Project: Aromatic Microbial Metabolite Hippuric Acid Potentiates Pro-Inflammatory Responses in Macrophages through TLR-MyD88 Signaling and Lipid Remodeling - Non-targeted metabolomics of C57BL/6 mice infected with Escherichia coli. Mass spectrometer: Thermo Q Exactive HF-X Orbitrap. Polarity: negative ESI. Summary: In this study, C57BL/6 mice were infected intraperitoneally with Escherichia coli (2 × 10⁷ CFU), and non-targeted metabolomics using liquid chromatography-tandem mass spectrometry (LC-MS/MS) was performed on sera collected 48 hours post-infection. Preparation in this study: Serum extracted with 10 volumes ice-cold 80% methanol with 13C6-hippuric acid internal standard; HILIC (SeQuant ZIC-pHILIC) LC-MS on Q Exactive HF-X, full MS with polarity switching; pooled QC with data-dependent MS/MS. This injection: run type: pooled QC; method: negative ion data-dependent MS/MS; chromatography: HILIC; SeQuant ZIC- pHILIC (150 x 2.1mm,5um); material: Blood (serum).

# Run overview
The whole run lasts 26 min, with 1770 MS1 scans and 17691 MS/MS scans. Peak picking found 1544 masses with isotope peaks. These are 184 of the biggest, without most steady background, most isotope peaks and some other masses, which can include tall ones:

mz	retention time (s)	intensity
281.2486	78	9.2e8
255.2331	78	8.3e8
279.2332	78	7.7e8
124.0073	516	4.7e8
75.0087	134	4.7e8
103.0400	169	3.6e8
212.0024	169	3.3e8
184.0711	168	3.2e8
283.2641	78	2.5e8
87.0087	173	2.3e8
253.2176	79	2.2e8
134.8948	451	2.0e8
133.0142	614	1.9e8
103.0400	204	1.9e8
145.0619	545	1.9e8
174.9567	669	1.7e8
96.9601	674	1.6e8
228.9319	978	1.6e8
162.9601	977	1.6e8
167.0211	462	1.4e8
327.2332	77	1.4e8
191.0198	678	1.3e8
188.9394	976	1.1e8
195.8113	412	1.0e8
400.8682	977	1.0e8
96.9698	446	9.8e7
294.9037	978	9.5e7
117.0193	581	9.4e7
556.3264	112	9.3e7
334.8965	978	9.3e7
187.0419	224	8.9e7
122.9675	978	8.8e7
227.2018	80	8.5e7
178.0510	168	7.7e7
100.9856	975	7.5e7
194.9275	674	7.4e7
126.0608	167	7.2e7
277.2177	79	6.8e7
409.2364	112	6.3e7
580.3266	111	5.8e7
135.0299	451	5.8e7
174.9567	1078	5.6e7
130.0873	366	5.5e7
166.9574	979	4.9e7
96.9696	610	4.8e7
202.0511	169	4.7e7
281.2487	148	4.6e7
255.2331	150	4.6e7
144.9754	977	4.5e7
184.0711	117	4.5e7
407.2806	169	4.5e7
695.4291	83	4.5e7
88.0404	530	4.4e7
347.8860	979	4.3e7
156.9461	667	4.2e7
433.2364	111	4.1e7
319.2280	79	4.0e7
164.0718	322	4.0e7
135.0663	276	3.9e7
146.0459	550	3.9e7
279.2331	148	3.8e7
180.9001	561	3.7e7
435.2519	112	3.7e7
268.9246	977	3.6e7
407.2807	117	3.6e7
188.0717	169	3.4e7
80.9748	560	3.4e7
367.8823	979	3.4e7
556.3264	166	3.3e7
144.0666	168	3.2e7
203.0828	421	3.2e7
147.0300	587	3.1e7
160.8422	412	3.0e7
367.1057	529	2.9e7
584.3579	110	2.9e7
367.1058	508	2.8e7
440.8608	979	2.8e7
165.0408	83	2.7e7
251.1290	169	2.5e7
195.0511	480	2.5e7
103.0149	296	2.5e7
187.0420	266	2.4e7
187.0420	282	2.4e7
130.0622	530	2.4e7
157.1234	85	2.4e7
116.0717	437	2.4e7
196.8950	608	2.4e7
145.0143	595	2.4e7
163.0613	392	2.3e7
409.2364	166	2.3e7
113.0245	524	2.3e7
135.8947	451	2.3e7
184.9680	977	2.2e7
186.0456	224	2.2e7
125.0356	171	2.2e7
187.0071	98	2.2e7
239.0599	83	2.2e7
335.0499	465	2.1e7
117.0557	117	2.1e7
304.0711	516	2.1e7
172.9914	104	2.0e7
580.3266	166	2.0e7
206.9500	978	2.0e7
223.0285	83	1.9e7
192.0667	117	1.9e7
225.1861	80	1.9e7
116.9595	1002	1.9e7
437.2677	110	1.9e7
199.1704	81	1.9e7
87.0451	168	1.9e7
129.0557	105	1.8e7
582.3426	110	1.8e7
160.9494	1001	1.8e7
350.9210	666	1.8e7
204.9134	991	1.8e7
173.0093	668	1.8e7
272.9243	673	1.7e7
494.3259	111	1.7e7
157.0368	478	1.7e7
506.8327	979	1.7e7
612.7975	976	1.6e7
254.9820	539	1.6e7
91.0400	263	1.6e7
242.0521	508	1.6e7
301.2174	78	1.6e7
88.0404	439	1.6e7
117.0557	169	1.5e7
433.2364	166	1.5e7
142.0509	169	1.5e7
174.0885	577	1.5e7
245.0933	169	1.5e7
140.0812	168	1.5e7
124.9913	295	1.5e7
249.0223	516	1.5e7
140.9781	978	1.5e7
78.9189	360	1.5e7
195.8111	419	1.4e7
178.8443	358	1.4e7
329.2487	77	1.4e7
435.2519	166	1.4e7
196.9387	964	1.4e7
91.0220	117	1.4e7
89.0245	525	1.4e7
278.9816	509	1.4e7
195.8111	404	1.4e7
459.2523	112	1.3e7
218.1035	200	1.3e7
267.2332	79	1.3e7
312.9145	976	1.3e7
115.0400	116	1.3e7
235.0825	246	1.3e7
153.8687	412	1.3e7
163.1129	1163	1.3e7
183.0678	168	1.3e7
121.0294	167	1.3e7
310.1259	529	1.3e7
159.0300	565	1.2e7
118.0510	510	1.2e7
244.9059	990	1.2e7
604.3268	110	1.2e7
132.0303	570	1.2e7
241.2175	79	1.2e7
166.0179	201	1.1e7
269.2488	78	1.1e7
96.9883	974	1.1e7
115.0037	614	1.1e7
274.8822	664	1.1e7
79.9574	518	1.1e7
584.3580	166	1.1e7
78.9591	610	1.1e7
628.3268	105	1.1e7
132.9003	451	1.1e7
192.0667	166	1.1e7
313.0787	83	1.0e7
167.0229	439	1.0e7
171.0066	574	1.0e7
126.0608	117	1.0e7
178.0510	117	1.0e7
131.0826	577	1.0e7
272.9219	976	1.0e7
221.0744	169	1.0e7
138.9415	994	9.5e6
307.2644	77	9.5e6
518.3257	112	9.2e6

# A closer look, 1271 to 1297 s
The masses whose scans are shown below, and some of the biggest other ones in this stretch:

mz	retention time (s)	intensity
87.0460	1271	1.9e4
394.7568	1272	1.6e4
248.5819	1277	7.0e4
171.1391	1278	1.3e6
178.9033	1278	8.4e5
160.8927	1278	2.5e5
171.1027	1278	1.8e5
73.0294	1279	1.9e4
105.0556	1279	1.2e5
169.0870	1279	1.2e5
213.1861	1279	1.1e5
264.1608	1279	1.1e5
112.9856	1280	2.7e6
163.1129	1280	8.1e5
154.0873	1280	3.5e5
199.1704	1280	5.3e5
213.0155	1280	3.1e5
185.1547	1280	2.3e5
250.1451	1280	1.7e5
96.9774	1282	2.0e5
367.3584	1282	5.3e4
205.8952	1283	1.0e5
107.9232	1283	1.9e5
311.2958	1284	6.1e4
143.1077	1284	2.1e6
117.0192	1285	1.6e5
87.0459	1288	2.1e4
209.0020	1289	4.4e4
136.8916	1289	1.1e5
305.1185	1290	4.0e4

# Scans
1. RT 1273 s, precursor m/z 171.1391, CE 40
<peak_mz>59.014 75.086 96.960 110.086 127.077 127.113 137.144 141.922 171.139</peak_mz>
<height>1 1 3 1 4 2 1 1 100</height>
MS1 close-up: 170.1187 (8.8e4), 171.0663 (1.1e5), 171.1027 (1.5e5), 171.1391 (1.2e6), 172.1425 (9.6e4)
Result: Ion C10H19O2-, likely [M-H]- of C10H20O2; structure open. Confidence 0.96.
Peaks:
171.139 = C10H19O2- precursor
127.113 = C8H15O-
127.077 = C7H11O2-
59.014 = C2H3O2-

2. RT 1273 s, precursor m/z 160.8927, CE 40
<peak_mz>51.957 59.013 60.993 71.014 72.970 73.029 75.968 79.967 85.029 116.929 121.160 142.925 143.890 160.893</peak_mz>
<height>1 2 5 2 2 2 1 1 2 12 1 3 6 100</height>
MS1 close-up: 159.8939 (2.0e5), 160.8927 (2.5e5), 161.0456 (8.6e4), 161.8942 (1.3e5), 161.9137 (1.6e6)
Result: Reads as inorganic or metal-containing ion. A better scan would help confirm this. Confidence 0.78.

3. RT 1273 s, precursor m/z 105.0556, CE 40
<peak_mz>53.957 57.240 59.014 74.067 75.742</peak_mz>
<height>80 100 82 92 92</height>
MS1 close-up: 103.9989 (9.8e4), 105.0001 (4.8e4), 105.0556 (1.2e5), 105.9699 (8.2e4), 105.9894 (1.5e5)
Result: Ion formula probably C4H9O3-. Much of the strong signal is not assigned to this ion.

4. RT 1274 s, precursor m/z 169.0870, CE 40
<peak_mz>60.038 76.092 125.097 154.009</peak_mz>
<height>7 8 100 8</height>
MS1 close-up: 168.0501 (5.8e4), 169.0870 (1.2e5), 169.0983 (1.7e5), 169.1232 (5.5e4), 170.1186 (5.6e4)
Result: Ion C9H13O3-, likely [M-H]- of C9H14O3; structure open. Confidence 0.91.
Peaks:
125.097 = C8H13O-

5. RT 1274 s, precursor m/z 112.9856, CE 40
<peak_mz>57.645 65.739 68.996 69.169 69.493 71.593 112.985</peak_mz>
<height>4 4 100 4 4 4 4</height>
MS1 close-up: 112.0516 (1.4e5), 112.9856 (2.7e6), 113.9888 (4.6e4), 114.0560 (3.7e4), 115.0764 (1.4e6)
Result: Likely Trifluoroacetic acid, O=C(O)C(F)(F)F (C2HF3O2, [M-H]-). Confidence 0.72. Class: Carboxylic acids and derivatives. A better scan would help confirm this.
Peaks:
112.985 = C2F3O2- precursor
68.996 = CF3-
Structure candidates for C2HF3O2 [M-H]-, most likely first:
0.72 Trifluoroacetic acid, O=C(O)C(F)(F)F
0.28 not listed

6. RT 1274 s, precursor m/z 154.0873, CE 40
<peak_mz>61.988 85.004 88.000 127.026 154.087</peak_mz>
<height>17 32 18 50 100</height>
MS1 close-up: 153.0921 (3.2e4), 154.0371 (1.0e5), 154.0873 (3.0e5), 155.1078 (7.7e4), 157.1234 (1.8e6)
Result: Ion formula probably C8H12NO2-. Much of the strong signal is not assigned to this ion.

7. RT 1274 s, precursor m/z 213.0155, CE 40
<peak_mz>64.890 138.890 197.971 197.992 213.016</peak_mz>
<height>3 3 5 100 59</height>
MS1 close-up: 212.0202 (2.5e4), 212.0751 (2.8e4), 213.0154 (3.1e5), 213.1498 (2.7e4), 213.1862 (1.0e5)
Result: Ion C7H5N2O6-, likely [M-H]- of C7H6N2O6; structure open. Confidence 0.92.
Structure candidates for C7H6N2O6 [M-H]-, most likely first:
0.09 2-Methoxy-4,6-dinitrophenol, COc1cc([N+](=O)[O-])cc([N+](=O)[O-])c1O
0.07 COc1cc([N+](=O)[O-])c(O)cc1[N+](=O)[O-] (in silico)
0.05 3,5-dinitroguaiacol, COc1c(O)cc([N+](=O)[O-])cc1[N+](=O)[O-]
0.79 not listed

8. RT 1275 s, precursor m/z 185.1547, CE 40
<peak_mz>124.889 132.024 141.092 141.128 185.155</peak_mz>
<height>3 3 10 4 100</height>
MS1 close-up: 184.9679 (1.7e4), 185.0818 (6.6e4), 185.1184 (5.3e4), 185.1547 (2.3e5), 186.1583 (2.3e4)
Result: Ion C11H21O2-, likely [M-H]- of C11H22O2; structure open. Confidence 0.83.
Peaks:
185.155 = C11H21O2- precursor
141.128 = C9H17O-
141.092 = C8H13O2-

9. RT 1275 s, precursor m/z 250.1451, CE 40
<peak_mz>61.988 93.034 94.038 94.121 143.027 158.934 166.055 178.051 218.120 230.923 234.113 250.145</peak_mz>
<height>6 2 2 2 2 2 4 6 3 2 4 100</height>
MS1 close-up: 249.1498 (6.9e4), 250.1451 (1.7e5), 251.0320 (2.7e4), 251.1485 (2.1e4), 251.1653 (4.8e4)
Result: Ion formula probably C14H20NO3-. A better scan would help confirm this. Confidence 0.81.
Peaks:
250.145 = C14H20NO3- precursor
234.113 = C13H16NO3-
178.051 = C9H8NO3-
93.034 = C6H5O-

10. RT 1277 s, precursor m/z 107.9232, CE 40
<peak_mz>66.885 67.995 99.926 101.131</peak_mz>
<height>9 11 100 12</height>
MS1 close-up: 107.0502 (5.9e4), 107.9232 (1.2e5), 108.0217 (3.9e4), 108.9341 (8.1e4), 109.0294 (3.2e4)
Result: Reads as inorganic or metal-containing ion. Confidence 0.65.

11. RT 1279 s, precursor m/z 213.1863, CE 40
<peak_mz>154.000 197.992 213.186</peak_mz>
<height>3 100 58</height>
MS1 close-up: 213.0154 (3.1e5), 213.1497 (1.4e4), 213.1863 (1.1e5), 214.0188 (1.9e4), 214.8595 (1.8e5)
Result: Ion formula probably C13H25O2-. The spectrum may be mixed.

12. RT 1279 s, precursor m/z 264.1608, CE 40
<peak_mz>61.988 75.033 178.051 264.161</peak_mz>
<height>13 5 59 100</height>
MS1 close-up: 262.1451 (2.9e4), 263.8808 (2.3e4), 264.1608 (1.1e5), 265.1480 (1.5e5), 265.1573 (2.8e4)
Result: Ion formula probably C15H22NO3-. Confidence 0.84.
Peaks:
264.161 = C15H22NO3- precursor
178.051 = C9H8NO3-

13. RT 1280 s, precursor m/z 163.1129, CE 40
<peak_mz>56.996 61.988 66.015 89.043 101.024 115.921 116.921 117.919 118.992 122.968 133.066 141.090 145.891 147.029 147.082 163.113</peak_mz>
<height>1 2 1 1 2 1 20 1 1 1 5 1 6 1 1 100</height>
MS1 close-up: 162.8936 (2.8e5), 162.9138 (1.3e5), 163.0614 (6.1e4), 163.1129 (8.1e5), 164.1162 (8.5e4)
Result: Ion formula C11H15O-; adduct and structure open.

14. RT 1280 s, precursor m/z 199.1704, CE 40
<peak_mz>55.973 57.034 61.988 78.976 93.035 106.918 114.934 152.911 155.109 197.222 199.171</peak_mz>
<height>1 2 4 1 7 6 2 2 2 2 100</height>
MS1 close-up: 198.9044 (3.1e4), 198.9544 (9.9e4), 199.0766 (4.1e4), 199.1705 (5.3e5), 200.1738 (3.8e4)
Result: Ion formula probably C12H23O2-.

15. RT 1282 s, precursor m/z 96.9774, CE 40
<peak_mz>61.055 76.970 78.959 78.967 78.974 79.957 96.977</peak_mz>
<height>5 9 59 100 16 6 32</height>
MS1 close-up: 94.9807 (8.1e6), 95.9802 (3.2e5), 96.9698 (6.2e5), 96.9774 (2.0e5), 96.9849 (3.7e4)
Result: Reads as inorganic or metal-containing ion. Confidence 0.80. The spectrum may be mixed.

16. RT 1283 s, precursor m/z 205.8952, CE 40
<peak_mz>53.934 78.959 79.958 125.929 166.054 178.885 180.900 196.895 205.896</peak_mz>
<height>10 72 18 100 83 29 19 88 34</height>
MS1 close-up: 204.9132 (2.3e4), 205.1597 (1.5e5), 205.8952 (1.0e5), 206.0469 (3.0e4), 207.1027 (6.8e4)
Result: Reads as inorganic or metal-containing ion. Confidence 0.80.

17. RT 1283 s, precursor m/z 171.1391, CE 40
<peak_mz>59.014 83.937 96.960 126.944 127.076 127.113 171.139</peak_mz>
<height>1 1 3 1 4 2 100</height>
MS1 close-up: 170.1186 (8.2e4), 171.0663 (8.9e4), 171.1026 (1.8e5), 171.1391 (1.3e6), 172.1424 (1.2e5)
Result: Ion C10H19O2-, likely [M-H]- of C10H20O2; structure open. Confidence 0.97.
Peaks:
171.139 = C10H19O2- precursor
127.113 = C8H15O-
127.076 = C7H11O2-
59.014 = C2H3O2-

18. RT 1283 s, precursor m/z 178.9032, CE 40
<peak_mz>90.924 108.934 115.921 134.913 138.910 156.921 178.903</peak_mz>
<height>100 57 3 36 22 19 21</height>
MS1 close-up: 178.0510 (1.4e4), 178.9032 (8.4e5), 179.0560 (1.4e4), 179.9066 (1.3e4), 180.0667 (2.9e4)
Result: Reads as inorganic or metal-containing ion. Confidence 0.80.

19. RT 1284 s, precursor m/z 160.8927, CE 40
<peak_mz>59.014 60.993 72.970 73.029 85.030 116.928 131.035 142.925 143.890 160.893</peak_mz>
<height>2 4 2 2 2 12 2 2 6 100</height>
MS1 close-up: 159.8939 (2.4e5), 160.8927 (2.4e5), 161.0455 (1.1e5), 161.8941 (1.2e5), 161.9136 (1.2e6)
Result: No formula scored well. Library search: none.

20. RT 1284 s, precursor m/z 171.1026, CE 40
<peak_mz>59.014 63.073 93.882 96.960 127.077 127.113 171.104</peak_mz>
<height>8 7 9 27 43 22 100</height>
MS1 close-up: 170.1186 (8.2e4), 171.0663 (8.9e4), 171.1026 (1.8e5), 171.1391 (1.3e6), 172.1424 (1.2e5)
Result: Ion formula probably C9H15O3-. Confidence 0.90. The spectrum may be mixed.
Peaks:
171.104 = C9H15O3- precursor
127.113 = C8H15O-
127.077 = C7H11O2-
59.014 = C2H3O2-

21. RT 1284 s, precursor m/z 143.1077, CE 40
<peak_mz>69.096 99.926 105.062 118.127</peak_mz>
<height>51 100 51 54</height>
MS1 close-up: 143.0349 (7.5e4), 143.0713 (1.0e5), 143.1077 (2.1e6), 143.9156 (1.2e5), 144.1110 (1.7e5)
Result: Ion formula probably C8H15O2-. Much of the strong signal is not assigned to this ion.

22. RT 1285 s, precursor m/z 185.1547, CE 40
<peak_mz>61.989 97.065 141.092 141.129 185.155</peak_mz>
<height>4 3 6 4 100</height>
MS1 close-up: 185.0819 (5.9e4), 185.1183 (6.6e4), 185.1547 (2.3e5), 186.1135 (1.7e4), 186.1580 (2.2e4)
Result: Ion formula C11H21O2-; adduct and structure open. Confidence 1.00.
Peaks:
185.155 = C11H21O2- precursor
141.129 = C9H17O-
141.092 = C8H13O2-
97.065 = C6H9O-

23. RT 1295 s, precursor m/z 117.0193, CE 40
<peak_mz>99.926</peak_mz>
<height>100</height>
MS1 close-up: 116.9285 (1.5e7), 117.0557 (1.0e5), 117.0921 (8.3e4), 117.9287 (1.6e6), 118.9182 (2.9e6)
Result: Ion formula probably C4H5O4-. The spectrum may be mixed.

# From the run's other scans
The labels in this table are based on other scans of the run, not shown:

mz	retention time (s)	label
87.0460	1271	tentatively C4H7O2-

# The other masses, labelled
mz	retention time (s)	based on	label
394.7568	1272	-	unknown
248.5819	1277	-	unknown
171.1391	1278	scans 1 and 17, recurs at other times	probably C10H20O2 [M-H]- (perhaps background, or a peak's tail)
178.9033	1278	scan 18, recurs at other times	probably an inorganic or metal-containing ion (perhaps background, or a peak's tail)
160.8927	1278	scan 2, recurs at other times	probably an inorganic or metal-containing ion (perhaps background, or a peak's tail)
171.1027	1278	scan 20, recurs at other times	tentatively C9H15O3- (the spectrum may be mixed) (perhaps background, or a peak's tail)
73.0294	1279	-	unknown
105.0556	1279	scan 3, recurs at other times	tentatively C4H9O3- (the spectrum may be mixed) (perhaps background, or a peak's tail)
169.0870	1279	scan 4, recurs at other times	probably C9H14O3 [M-H]- (perhaps background, or a peak's tail)
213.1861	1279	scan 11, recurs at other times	tentatively C13H25O2- (the spectrum may be mixed) (perhaps background, or a peak's tail)
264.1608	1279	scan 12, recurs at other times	tentatively C15H22NO3- (perhaps background, or a peak's tail)
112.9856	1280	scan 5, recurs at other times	likely Trifluoroacetic acid, C2HF3O2 [M-H]-, usually a lab contaminant (perhaps background, or a peak's tail)
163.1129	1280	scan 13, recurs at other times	probably C11H15O- (perhaps background, or a peak's tail)
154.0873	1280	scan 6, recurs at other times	tentatively C8H12NO2- (the spectrum may be mixed) (perhaps background, or a peak's tail)
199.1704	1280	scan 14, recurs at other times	tentatively C12H23O2- (perhaps background, or a peak's tail)
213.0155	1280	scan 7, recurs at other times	probably C7H6N2O6 [M-H]- (perhaps background, or a peak's tail)
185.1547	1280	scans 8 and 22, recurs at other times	probably C11H22O2 [M-H]- (perhaps background, or a peak's tail)
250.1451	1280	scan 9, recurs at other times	tentatively C14H20NO3- (perhaps background, or a peak's tail)
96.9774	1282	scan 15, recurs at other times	probably an inorganic or metal-containing ion (perhaps background, or a peak's tail)
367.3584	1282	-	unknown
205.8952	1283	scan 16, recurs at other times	probably an inorganic or metal-containing ion (perhaps background, or a peak's tail)
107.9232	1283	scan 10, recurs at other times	probably an inorganic or metal-containing ion (perhaps background, or a peak's tail)
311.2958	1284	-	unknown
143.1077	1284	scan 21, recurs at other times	tentatively C8H15O2- (the spectrum may be mixed) (perhaps background, or a peak's tail)
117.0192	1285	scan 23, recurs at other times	tentatively C4H5O4- (the spectrum may be mixed) (perhaps background, or a peak's tail)
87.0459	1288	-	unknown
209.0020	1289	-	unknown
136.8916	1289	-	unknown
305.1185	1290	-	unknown